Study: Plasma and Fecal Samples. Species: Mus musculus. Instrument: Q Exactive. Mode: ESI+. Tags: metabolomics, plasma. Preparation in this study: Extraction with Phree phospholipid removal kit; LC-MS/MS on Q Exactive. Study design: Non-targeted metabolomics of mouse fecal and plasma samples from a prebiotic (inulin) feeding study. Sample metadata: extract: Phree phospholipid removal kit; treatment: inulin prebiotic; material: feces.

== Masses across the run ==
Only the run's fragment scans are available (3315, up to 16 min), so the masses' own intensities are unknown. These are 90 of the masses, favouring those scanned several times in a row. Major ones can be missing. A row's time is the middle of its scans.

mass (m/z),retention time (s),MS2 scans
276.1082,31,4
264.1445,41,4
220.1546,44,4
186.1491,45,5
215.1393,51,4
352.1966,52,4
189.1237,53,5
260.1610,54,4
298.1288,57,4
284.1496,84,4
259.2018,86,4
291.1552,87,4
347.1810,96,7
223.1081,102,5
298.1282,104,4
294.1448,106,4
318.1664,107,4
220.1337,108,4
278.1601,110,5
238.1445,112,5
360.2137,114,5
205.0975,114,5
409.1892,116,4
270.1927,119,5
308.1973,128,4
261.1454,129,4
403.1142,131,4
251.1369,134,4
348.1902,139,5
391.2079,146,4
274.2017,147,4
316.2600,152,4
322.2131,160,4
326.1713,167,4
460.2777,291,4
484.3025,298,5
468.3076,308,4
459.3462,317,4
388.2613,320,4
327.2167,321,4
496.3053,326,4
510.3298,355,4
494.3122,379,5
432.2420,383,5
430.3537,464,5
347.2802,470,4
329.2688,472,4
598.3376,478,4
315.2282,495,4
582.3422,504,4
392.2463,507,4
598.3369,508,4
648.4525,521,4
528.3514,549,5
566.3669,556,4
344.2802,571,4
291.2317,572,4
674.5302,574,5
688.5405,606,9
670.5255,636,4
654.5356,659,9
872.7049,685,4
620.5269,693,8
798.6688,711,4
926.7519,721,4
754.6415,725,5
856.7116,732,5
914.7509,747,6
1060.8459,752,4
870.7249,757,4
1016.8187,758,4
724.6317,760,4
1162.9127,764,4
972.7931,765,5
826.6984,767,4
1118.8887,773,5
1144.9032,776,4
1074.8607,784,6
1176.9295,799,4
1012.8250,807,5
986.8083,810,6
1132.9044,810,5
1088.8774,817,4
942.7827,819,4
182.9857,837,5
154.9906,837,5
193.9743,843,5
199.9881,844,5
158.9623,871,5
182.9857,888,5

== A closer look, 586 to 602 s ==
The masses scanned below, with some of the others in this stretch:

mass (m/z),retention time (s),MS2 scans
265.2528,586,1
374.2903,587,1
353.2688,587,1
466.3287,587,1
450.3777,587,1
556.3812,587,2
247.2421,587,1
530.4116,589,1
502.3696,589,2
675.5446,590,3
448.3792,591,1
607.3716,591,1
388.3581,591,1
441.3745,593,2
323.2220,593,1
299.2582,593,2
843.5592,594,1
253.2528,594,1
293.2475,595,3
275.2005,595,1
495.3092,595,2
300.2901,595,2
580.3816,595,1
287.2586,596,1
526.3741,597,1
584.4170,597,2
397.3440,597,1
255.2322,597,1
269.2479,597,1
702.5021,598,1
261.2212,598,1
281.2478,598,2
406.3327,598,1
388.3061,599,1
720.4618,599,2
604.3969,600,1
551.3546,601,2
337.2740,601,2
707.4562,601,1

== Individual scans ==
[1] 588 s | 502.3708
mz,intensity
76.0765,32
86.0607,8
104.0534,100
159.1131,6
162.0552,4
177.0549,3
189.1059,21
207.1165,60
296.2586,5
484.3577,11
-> Fragments with one fitting formula: 159.1131 C7H15N2O2+, 86.0607 C4H8NO+, 76.0765 C3H10NO+. Tentative formulas, best first: C31H52NO2S+ 0.10. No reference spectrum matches.

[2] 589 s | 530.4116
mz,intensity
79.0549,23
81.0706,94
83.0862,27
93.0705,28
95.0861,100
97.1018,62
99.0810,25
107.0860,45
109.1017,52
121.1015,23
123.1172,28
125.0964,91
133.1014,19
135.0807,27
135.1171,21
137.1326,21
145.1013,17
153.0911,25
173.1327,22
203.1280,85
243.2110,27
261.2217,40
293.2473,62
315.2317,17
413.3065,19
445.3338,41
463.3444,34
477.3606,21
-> Fragments with one fitting formula: 173.1327 C13H17+, 145.1013 C11H13+, 137.1326 C10H17+, 135.1171 C10H15+, 135.0807 C9H11O+, 133.1014 C10H13+, 125.0964 C8H13O+, 123.1172 C9H15+, 121.1015 C9H13+, 109.1017 C8H13+, 107.0860 C8H11+, 99.0810 C6H11O+, 97.1018 C7H13+, 95.0861 C7H11+, 93.0705 C7H9+, 83.0862 C6H11+, 81.0706 C6H9+, 79.0549 C6H7+. Tentative formulas, best first: C35H52N3O+ 0.10. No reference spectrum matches.

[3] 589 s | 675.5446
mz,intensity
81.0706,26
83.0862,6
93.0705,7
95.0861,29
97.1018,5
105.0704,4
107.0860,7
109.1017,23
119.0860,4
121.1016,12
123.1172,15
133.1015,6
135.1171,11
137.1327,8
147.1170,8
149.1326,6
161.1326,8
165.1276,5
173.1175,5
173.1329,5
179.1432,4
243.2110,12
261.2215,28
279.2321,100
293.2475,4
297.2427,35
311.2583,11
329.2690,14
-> Fragments with one fitting formula: 173.1329 C13H17+, 165.1276 C11H17O+, 161.1326 C12H17+, 149.1326 C11H17+, 147.1170 C11H15+, 137.1327 C10H17+, 135.1171 C10H15+, 133.1015 C10H13+, 123.1172 C9H15+, 121.1016 C9H13+, 109.1017 C8H13+, 107.0860 C8H11+, 97.1018 C7H13+, 95.0861 C7H11+, 93.0705 C7H9+, 83.0862 C6H11+, 81.0706 C6H9+. No confident formula. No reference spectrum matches.

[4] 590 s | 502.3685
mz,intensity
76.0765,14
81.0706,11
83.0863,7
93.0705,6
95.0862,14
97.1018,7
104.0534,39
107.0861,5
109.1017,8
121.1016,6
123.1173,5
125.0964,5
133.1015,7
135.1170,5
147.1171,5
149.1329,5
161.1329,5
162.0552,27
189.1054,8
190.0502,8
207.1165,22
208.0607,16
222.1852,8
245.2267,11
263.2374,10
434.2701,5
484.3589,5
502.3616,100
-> Precursor loses H2O to 484.3589. Fragments with one fitting formula: 161.1329 C12H17+, 149.1329 C11H17+, 147.1171 C11H15+, 135.1170 C10H15+, 133.1015 C10H13+, 125.0964 C8H13O+, 123.1173 C9H15+, 121.1016 C9H13+, 109.1017 C8H13+, 107.0861 C8H11+, 97.1018 C7H13+, 95.0862 C7H11+, 93.0705 C7H9+, 83.0863 C6H11+, 81.0706 C6H9+, 76.0765 C3H10NO+. No confident formula. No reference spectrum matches.

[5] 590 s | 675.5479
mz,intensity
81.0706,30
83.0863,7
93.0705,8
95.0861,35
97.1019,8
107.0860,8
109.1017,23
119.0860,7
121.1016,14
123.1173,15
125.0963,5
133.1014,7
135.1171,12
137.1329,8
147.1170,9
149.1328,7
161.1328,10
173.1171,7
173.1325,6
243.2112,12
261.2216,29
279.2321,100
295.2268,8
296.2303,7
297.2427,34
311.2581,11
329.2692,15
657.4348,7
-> Fragments with one fitting formula: 173.1325 C13H17+, 161.1328 C12H17+, 149.1328 C11H17+, 147.1170 C11H15+, 137.1329 C10H17+, 135.1171 C10H15+, 133.1014 C10H13+, 125.0963 C8H13O+, 123.1173 C9H15+, 121.1016 C9H13+, 119.0860 C9H11+, 109.1017 C8H13+, 107.0860 C8H11+, 97.1019 C7H13+, 95.0861 C7H11+, 93.0705 C7H9+, 83.0863 C6H11+, 81.0706 C6H9+. Tentative formulas, best first: C42H76O4P+ 0.25. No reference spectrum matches.

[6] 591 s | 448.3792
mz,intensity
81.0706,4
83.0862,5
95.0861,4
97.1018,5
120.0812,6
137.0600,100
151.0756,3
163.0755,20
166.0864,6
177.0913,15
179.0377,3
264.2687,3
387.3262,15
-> Formula C28H49NO3 ([M+H]+), rings plus double bonds: 5. No structure assigned.
Assigned peaks:
m/z 83.0862 C6H11+
m/z 97.1018 C7H13+
m/z 120.0812 C8H10N+
m/z 137.0600 C8H9O2+
m/z 163.0755 C10H11O2+
m/z 166.0864 C9H12NO2+
m/z 177.0913 C11H13O2+
m/z 387.3262 C26H43O2+ (loss of C2H7NO)

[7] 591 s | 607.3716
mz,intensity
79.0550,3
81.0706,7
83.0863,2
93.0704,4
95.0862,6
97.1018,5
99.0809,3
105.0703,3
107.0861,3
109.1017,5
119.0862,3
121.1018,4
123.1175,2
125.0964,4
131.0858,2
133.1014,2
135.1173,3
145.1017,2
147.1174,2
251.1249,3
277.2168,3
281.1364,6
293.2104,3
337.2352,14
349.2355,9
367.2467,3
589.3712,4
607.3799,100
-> Fragments with one fitting formula: 147.1174 C11H15+, 145.1017 C11H13+, 135.1173 C10H15+, 133.1014 C10H13+, 131.0858 C10H11+, 125.0964 C8H13O+, 123.1175 C9H15+, 121.1018 C9H13+, 119.0862 C9H11+, 109.1017 C8H13+, 107.0861 C8H11+, 105.0703 C8H9+, 99.0809 C6H11O+, 97.1018 C7H13+, 95.0862 C7H11+, 93.0704 C7H9+, 83.0863 C6H11+, 81.0706 C6H9+, 79.0550 C6H7+. No confident formula. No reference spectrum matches.

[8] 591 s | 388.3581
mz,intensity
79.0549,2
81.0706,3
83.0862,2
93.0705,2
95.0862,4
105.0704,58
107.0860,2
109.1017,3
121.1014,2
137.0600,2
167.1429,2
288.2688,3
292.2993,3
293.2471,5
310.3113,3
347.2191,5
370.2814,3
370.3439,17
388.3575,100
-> Ion formula C26H46NO+; adduct and structure open.
Assigned peaks:
m/z 79.0549 C6H7+
m/z 81.0706 C6H9+
m/z 95.0862 C7H11+
m/z 105.0704 C8H9+
m/z 109.1017 C8H13+
m/z 288.2688 C20H34N+
m/z 310.3113 C20H40NO+ (loss of C6H6)
m/z 388.3575 C26H46NO+ (precursor)

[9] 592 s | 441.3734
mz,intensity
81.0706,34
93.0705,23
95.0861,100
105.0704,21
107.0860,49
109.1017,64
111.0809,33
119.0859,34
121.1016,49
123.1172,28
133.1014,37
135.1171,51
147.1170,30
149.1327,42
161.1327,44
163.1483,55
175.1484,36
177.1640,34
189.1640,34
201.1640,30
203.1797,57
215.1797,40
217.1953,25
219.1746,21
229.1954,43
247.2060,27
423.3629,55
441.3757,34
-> Ion formula C30H49O2+; adduct and structure open. Likely class: Prenol lipids.
Assigned peaks:
m/z 81.0706 C6H9+
m/z 93.0705 C7H9+
m/z 95.0861 C7H11+
m/z 105.0704 C8H9+
m/z 107.0860 C8H11+
m/z 109.1017 C8H13+
m/z 111.0809 C7H11O+
m/z 119.0859 C9H11+
m/z 121.1016 C9H13+
m/z 123.1172 C9H15+
m/z 133.1014 C10H13+
m/z 135.1171 C10H15+
m/z 147.1170 C11H15+
m/z 149.1327 C11H17+
m/z 161.1327 C12H17+
m/z 163.1483 C12H19+
m/z 175.1484 C13H19+
m/z 177.1640 C13H21+
m/z 189.1640 C14H21+
m/z 201.1640 C15H21+
m/z 203.1797 C15H23+
m/z 215.1797 C16H23+
m/z 217.1953 C16H25+
m/z 219.1746 C15H23O+
m/z 229.1954 C17H25+
m/z 247.2060 C17H27O+
m/z 423.3629 C30H47O+ (loss of H2O)
m/z 441.3757 C30H49O2+ (precursor)

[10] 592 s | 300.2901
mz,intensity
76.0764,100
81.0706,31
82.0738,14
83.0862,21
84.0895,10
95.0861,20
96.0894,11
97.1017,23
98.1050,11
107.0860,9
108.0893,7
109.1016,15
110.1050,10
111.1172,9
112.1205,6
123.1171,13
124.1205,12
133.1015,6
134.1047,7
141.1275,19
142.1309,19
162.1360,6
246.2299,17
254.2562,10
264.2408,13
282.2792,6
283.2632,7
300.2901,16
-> Ion C18H38NO2+, likely [M+H]+ of C18H37NO2; structure open.
Assigned peaks:
m/z 76.0764 C3H10NO+
m/z 81.0706 C6H9+
m/z 83.0862 C6H11+
m/z 95.0861 C7H11+
m/z 97.1017 C7H13+
m/z 107.0860 C8H11+
m/z 109.1016 C8H13+
m/z 111.1172 C8H15+
m/z 123.1171 C9H15+
m/z 133.1015 C10H13+
m/z 141.1275 C9H17O+
m/z 282.2792 C18H36NO+ (loss of H2O)
m/z 283.2632 C18H35O2+ (loss of NH3)
m/z 300.2901 C18H38NO2+ (precursor)
Chance of each structure for C18H37NO2 [M+H]+:
N-(2-hydroxypropyl)pentadecanamide, CCCCCCCCCCCCCCC(=O)NCC(C)O, p=21%
N-(3-hydroxypropyl)pentadecanamide, CCCCCCCCCCCCCCC(=O)NCCCO, p=17%
other, p=62%

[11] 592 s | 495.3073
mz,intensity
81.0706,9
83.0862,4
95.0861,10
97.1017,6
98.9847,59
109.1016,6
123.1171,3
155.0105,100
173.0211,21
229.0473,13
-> Ion C24H48O8P+, likely [M+H]+ of C24H47O8P; structure open. Likely class: Glycerophospholipids.
Assigned peaks:
m/z 81.0706 C6H9+
m/z 83.0862 C6H11+
m/z 95.0861 C7H11+
m/z 97.1017 C7H13+
m/z 98.9847 H4O4P+
m/z 109.1016 C8H13+
m/z 155.0105 C3H8O5P+
m/z 173.0211 C3H10O6P+
m/z 229.0473 C6H14O7P+

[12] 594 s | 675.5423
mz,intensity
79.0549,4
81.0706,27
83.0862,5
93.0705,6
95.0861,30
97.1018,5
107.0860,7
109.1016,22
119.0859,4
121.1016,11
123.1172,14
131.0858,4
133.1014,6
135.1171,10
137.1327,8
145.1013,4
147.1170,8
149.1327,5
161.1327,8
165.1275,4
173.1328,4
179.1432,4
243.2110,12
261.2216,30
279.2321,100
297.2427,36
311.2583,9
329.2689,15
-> Tentative formulas, best first: C38H75O9+ 0.62. Top candidate: [M+H]+ of C38H74O9. Assuming C38H75O9+: fragment formulas: 329.2689 C19H37O4+, 311.2583 C19H35O3+, 297.2427 C18H33O3+, 279.2321 C18H31O2+, 261.2216 C18H29O+, 243.2110 C18H27+, 179.1432 C12H19O+, 173.1328 C13H17+, 165.1275 C11H17O+, 161.1327 C12H17+, 149.1327 C11H17+, 147.1170 C11H15+, 145.1013 C11H13+, 137.1327 C10H17+, 135.1171 C10H15+, 133.1014 C10H13+, 123.1172 C9H15+, 121.1016 C9H13+, 119.0859 C9H11+, 109.1016 C8H13+, 107.0860 C8H11+, 97.1018 C7H13+, 95.0861 C7H11+, 93.0705 C7H9+, 83.0862 C6H11+, 81.0706 C6H9+, 79.0549 C6H7+. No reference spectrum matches.

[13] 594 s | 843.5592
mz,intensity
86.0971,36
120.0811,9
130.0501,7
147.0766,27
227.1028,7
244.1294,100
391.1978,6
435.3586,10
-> Tentative composition C45H75N6O9+.
Assigned peaks:
m/z 86.0971 C5H12N+
m/z 120.0811 C8H10N+
m/z 130.0501 C5H8NO3+
m/z 147.0766 C5H11N2O3+
m/z 227.1028 C10H15N2O4+
m/z 244.1294 C10H18N3O4+
m/z 435.3586 C26H47N2O3+

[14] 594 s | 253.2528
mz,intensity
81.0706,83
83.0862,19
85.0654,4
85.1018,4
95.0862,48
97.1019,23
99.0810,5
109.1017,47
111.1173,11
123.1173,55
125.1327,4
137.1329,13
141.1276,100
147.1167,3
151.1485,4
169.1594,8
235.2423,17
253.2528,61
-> Ion formula C17H33O+; adduct and structure open.
Assigned peaks:
m/z 81.0706 C6H9+
m/z 83.0862 C6H11+
m/z 95.0862 C7H11+
m/z 97.1019 C7H13+
m/z 99.0810 C6H11O+
m/z 109.1017 C8H13+
m/z 111.1173 C8H15+
m/z 123.1173 C9H15+
m/z 125.1327 C9H17+
m/z 137.1329 C10H17+
m/z 141.1276 C9H17O+
m/z 151.1485 C11H19+
m/z 169.1594 C11H21O+ (loss of C6H12)
m/z 235.2423 C17H31+ (loss of H2O)
m/z 253.2528 C17H33O+ (precursor)

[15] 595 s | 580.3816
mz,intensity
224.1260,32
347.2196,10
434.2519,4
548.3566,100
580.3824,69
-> Precursor loses CH4O to 548.3566. Tentative formulas, best first: C30H55NNaO8+ 0.15. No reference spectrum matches.

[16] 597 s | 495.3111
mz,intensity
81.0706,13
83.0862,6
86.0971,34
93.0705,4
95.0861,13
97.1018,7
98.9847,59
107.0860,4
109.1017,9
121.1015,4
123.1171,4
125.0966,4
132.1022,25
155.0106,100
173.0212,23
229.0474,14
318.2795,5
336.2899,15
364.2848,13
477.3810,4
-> Fragments with one fitting formula: 132.1022 C6H14NO2+, 109.1017 C8H13+, 97.1018 C7H13+, 95.0861 C7H11+, 86.0971 C5H12N+, 83.0862 C6H11+, 81.0706 C6H9+. Possible markers: 86.0971 (leucine or isoleucine immonium). No confident formula. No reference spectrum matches.

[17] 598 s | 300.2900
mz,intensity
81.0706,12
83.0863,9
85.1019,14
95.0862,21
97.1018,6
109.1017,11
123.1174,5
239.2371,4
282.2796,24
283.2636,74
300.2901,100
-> [M+H]+ of C18H37NO2; probably Palmitoylethanolamide, CCCCCCCCCCCCCCCC(=O)NCCO or a near isomer.
Assigned peaks:
m/z 81.0706 C6H9+
m/z 83.0863 C6H11+
m/z 85.1019 C6H13+
m/z 95.0862 C7H11+
m/z 97.1018 C7H13+
m/z 109.1017 C8H13+
m/z 123.1174 C9H15+
m/z 239.2371 C16H31O+ (loss of C2H7NO)
m/z 282.2796 C18H36NO+ (loss of H2O)
m/z 283.2636 C18H35O2+ (loss of NH3)
m/z 300.2901 C18H38NO2+ (precursor)

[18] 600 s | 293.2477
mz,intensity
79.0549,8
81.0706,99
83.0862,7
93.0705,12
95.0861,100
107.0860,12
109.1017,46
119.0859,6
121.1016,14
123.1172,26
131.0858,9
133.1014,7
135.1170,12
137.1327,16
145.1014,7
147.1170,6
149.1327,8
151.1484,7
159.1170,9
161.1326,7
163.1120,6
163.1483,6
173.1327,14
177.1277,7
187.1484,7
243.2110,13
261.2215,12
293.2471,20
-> Ion C19H33O2+, likely [M+H]+ of C19H32O2; structure open.
Assigned peaks:
m/z 79.0549 C6H7+
m/z 81.0706 C6H9+
m/z 83.0862 C6H11+
m/z 93.0705 C7H9+
m/z 95.0861 C7H11+
m/z 107.0860 C8H11+
m/z 109.1017 C8H13+
m/z 119.0859 C9H11+
m/z 121.1016 C9H13+
m/z 123.1172 C9H15+
m/z 131.0858 C10H11+
m/z 133.1014 C10H13+
m/z 135.1170 C10H15+
m/z 137.1327 C10H17+
m/z 145.1014 C11H13+
m/z 147.1170 C11H15+
m/z 149.1327 C11H17+
m/z 151.1484 C11H19+
m/z 159.1170 C12H15+
m/z 161.1326 C12H17+
m/z 163.1120 C11H15O+
m/z 163.1483 C12H19+
m/z 177.1277 C12H17O+
m/z 243.2110 C18H27+
m/z 261.2215 C18H29O+ (loss of CH4O)
m/z 293.2471 C19H33O2+ (precursor)

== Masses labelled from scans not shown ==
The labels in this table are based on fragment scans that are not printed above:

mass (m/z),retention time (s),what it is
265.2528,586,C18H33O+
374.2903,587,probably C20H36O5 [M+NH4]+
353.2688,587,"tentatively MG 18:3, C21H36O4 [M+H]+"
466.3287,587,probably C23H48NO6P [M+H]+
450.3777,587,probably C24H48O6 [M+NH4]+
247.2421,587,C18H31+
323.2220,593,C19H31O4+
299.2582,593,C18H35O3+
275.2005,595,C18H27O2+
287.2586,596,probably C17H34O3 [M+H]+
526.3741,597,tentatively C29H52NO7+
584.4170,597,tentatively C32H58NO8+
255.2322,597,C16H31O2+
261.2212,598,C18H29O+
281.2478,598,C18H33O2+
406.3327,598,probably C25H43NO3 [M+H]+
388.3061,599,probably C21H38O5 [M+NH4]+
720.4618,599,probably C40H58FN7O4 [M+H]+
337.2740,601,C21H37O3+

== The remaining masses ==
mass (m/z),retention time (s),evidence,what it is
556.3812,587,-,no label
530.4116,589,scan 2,no label
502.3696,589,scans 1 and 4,no label
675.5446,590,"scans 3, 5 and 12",no label
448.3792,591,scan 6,probably C28H49NO3 [M+H]+
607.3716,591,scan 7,no label
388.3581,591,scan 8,C26H46NO+
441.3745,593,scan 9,C30H49O2+
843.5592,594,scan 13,tentatively C45H75N6O9+
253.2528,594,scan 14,C17H33O+
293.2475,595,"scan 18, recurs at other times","probably C19H32O2 [M+H]+ (perhaps background, or a peak's tail)"
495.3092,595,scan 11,probably C24H47O8P [M+H]+
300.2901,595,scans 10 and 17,"likely Palmitoylethanolamide or an isomer, C18H37NO2 [M+H]+"
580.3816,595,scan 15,no label
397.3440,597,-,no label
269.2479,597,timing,probably [M+H-H2O]+ of the molecule that gives 287.2586 (C17H34O3)
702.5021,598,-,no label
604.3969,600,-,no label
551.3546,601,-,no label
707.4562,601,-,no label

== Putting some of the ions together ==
- At 596 s, 2 masses probably come from one molecule, C17H34O3: 287.2586 [M+H]+ and 269.2479 [M+H-H2O]+.